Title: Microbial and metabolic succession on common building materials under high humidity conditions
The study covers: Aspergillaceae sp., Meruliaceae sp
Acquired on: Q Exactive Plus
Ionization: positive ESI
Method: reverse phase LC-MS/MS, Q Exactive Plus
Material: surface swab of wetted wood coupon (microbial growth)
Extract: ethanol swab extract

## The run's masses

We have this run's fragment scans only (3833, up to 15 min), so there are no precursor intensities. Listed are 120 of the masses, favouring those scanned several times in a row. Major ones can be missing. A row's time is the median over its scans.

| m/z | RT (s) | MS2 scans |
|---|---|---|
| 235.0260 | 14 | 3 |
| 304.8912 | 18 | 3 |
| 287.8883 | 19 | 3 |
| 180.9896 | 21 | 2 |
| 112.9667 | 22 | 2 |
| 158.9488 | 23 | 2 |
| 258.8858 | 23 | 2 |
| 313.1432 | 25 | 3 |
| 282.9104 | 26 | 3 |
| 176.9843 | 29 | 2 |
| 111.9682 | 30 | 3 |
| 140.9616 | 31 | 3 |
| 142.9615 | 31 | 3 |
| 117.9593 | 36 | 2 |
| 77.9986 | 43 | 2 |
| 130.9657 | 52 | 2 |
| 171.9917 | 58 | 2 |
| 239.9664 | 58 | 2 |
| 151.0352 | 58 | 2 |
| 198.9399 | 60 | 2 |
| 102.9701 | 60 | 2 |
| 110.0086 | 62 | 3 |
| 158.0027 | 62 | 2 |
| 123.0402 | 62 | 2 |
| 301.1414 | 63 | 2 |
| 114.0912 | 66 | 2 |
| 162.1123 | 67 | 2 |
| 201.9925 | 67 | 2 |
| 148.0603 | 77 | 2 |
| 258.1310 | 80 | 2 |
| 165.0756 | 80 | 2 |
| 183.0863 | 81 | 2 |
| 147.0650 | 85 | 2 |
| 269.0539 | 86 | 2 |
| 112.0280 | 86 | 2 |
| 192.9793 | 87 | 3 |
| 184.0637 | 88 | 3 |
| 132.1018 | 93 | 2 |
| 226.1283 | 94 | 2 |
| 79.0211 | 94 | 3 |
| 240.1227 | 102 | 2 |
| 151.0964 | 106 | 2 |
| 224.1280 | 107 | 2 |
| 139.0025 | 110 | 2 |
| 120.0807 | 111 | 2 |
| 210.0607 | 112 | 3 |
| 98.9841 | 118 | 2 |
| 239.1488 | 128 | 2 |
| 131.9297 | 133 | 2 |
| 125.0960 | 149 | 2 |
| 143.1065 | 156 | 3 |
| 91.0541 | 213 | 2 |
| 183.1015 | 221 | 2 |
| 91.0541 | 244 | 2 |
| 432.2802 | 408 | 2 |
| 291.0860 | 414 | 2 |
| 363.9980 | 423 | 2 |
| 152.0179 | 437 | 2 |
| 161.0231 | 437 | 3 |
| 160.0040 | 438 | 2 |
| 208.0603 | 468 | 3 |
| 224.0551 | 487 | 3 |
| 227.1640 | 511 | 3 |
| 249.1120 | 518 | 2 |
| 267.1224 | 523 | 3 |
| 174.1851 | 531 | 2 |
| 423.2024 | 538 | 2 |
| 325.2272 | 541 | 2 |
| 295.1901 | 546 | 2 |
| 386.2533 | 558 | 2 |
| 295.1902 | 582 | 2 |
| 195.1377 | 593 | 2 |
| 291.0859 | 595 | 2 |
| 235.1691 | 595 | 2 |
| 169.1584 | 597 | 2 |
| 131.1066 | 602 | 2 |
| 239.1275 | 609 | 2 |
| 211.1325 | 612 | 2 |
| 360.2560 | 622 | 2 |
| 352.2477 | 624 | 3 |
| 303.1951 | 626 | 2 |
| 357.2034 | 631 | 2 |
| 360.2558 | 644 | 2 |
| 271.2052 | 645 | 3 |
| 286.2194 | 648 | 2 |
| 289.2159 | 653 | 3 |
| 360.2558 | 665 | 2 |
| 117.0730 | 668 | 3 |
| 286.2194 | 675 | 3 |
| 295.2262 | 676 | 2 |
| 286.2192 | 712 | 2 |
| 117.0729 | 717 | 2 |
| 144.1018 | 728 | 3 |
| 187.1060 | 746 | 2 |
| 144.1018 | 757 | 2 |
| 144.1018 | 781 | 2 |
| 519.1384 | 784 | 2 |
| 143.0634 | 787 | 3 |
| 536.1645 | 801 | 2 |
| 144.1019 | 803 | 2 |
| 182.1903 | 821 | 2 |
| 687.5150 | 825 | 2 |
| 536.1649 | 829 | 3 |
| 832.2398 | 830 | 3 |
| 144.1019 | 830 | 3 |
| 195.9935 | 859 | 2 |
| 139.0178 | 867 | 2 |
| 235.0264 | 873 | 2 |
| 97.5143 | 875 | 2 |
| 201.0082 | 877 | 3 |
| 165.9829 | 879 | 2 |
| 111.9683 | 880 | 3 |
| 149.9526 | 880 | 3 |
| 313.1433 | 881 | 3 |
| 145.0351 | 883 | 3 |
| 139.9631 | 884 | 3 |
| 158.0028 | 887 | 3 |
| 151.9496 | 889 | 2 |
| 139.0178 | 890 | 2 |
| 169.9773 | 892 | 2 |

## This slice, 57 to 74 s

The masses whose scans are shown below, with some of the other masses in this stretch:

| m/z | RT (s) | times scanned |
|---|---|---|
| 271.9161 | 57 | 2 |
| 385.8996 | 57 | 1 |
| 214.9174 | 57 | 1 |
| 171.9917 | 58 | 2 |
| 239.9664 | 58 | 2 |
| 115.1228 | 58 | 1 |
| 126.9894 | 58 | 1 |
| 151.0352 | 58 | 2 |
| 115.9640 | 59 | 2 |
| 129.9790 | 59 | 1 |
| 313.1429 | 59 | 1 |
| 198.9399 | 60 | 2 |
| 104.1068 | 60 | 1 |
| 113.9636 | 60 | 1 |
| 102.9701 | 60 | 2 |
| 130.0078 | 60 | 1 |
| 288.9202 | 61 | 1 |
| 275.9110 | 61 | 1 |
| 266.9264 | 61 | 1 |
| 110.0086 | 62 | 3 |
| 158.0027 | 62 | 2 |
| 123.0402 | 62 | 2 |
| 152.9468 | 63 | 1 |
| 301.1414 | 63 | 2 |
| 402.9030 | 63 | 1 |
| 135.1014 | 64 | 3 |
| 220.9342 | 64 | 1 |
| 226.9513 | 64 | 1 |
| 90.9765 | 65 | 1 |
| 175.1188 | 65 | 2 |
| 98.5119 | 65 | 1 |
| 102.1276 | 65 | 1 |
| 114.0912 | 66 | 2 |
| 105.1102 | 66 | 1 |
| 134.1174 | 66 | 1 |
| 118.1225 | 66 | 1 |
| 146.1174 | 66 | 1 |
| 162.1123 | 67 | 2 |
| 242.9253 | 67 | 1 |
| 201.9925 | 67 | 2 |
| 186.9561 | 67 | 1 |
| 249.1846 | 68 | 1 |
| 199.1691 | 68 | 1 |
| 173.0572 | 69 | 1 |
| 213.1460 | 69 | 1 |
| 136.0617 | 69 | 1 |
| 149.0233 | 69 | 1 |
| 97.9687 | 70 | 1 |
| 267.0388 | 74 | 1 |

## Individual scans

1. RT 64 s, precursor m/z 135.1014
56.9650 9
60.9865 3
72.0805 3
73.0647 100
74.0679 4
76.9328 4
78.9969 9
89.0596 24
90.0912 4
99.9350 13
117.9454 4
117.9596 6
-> Likely formula C6H14O3 ([M+H]+, ion C6H15O3+). Class: Organooxygen compounds. A better scan would help confirm this.
Possible structures for C6H14O3 [M+H]+ (probability): 2-(2-Ethoxyethoxy)ethanol, CCOCCOCCO (42%); none of these (58%)
Fragment ions: m/z 89.0596 C4H9O2+ (loss of C2H6O); m/z 73.0647 C4H9O+ (loss of C2H6O2)

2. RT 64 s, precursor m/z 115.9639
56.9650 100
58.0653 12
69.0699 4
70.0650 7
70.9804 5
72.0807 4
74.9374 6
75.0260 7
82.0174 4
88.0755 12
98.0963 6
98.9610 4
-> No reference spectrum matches. No formula scored well.

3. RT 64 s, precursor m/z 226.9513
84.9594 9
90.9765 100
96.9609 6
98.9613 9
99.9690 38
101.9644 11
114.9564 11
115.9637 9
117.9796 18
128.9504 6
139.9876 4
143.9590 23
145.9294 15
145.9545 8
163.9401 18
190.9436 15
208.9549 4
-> Reads as salt cluster ion.

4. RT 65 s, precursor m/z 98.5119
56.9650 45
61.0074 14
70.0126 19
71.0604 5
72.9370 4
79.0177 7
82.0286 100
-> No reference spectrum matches. No formula scored well.

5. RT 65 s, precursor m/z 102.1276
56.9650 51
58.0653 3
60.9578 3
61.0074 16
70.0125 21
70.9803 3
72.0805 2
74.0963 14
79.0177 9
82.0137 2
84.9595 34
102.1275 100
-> Ion formula C6H16N+; adduct and structure open. Much of the strong signal is not assigned to this ion.

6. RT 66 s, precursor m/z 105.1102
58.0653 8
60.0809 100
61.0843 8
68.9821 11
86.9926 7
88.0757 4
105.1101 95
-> [M]+ of C5H14NO, probably Choline, C[N+](C)(C)CCO. Class: Organonitrogen compounds. What was isolated is the M+1 isotope of that ion.

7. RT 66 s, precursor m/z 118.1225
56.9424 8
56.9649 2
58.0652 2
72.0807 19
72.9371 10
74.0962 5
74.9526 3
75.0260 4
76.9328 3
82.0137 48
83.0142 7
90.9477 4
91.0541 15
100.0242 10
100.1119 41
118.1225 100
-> Ion formula C6H16NO+; adduct and structure open.

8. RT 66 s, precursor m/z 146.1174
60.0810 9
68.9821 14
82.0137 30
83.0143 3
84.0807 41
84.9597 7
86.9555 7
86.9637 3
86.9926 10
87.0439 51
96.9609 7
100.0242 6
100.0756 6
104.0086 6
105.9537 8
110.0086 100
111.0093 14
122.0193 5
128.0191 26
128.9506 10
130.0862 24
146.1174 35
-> Tentative composition C7H16NO2+. Much of the strong signal is not assigned to this ion.

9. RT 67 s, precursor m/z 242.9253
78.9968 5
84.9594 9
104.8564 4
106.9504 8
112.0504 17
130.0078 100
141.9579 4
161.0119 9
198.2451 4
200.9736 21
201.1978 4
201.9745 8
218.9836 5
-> Reads as inorganic or metal-containing ion. A better scan would help confirm this.

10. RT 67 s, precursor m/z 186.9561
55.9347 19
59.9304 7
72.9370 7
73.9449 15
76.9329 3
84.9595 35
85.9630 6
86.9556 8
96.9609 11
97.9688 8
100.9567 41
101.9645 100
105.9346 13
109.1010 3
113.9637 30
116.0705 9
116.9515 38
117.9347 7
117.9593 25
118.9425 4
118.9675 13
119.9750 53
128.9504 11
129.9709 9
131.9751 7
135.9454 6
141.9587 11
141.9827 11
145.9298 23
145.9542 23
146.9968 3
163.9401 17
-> Reads as inorganic or metal-containing ion.

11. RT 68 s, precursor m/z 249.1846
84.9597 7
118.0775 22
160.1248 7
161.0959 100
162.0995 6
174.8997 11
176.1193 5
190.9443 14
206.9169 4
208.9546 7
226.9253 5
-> Likely formula C16H24O2 ([M+H]+, ion C16H25O2+).
Fragment ions: m/z 161.0959 C11H13O+ (loss of C5H12O); m/z 118.0775 C9H10+•

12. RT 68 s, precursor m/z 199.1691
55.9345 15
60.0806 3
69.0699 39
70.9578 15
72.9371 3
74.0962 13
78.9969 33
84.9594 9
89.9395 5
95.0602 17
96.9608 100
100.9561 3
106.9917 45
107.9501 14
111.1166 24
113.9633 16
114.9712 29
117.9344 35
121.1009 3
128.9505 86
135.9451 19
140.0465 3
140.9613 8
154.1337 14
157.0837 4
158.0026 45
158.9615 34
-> Tentative composition C12H23O2+. Much of the strong signal is not assigned to this ion.

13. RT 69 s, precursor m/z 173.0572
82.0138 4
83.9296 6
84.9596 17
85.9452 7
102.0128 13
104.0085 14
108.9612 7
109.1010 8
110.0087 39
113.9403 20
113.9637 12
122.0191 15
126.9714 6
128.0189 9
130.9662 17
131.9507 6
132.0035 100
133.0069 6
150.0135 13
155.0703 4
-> Tentative composition C9H10NaO2+. This ion alone may not settle the call. Much of the strong signal is not assigned to this ion.

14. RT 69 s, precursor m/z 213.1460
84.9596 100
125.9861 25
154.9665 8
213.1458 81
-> Reads as inorganic or metal-containing ion.

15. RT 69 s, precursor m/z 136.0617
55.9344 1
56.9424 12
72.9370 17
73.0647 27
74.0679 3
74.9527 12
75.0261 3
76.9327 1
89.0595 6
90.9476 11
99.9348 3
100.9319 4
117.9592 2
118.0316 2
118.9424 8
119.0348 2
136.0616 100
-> Tentative composition C5H6N5+.

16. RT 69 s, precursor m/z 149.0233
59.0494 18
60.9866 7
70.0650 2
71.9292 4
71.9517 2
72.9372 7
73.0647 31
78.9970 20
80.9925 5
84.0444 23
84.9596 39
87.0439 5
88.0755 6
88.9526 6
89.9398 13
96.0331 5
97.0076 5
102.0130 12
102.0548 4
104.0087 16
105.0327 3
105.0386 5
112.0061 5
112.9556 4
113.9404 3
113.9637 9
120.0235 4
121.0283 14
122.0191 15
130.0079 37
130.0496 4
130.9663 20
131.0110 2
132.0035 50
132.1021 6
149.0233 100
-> Tentative composition C8H5O3+. A better scan would help confirm this. Much of the strong signal is not assigned to this ion.

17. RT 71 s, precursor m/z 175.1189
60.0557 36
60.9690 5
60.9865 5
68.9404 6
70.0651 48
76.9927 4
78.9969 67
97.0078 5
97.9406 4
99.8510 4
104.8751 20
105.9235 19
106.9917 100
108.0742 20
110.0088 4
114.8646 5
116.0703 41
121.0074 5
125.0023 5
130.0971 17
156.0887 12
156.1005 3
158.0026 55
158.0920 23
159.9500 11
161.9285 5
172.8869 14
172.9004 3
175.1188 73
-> Likely formula C6H14N4O2 ([M+H]+, ion C6H15N4O2+). Much of the strong signal is not assigned to this ion.

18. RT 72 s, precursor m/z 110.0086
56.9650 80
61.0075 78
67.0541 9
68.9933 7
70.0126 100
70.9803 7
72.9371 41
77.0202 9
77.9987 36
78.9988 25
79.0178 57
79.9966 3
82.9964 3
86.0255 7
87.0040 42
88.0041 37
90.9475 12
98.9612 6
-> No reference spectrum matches. No formula scored well.

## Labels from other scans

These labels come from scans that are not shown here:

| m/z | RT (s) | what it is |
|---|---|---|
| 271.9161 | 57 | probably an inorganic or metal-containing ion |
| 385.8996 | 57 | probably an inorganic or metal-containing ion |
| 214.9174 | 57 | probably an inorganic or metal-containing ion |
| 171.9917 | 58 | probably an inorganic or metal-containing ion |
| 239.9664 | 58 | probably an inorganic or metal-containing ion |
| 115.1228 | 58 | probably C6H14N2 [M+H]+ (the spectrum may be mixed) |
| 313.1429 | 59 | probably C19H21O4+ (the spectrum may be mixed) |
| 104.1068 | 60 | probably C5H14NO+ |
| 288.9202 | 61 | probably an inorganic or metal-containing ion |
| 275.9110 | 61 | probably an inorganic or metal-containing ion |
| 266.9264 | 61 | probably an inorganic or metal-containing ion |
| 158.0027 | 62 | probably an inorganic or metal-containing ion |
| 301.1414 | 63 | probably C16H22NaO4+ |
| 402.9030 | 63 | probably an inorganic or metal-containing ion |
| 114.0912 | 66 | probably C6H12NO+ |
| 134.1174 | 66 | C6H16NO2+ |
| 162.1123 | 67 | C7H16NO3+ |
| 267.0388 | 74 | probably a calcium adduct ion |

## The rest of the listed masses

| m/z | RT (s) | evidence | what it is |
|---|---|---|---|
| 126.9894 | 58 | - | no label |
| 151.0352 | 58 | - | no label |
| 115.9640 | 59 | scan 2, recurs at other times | no label (perhaps background, or a peak's tail) |
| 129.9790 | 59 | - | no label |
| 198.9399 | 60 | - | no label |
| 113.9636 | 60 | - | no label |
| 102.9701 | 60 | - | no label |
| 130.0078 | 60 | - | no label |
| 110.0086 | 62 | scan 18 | no label |
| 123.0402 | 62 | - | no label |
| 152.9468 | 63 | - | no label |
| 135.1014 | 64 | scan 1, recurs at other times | probably C6H14O3 [M+H]+ (perhaps background, or a peak's tail) |
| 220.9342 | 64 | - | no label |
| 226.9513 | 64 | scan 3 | probably a salt cluster ion |
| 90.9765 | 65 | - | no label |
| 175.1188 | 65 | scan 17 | probably C6H14N4O2 [M+H]+ (the spectrum may be mixed) |
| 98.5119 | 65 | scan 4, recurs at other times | no label (perhaps background, or a peak's tail) |
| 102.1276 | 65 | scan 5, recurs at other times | probably C6H16N+ (the spectrum may be mixed) (perhaps background, or a peak's tail) |
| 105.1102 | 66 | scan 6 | perhaps an isotope peak of C5H14NO+ |
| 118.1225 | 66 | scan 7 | probably C6H16NO+ |
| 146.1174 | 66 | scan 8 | tentatively C7H16NO2+ (the spectrum may be mixed) |
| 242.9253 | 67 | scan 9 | probably an inorganic or metal-containing ion |
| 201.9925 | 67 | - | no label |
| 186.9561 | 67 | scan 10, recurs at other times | probably an inorganic or metal-containing ion (perhaps background, or a peak's tail) |
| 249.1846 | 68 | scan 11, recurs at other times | probably C16H24O2 [M+H]+ (perhaps background, or a peak's tail) |
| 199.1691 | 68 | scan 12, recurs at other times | tentatively C12H23O2+ (the spectrum may be mixed) (perhaps background, or a peak's tail) |
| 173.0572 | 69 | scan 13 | tentatively C9H10NaO2+ (the spectrum may be mixed) |
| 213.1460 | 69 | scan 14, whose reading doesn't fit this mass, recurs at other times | no label (perhaps background, or a peak's tail) |
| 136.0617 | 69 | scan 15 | tentatively C5H6N5+ |
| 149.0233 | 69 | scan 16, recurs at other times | tentatively C8H5O3+ (the spectrum may be mixed) (perhaps background, or a peak's tail) |
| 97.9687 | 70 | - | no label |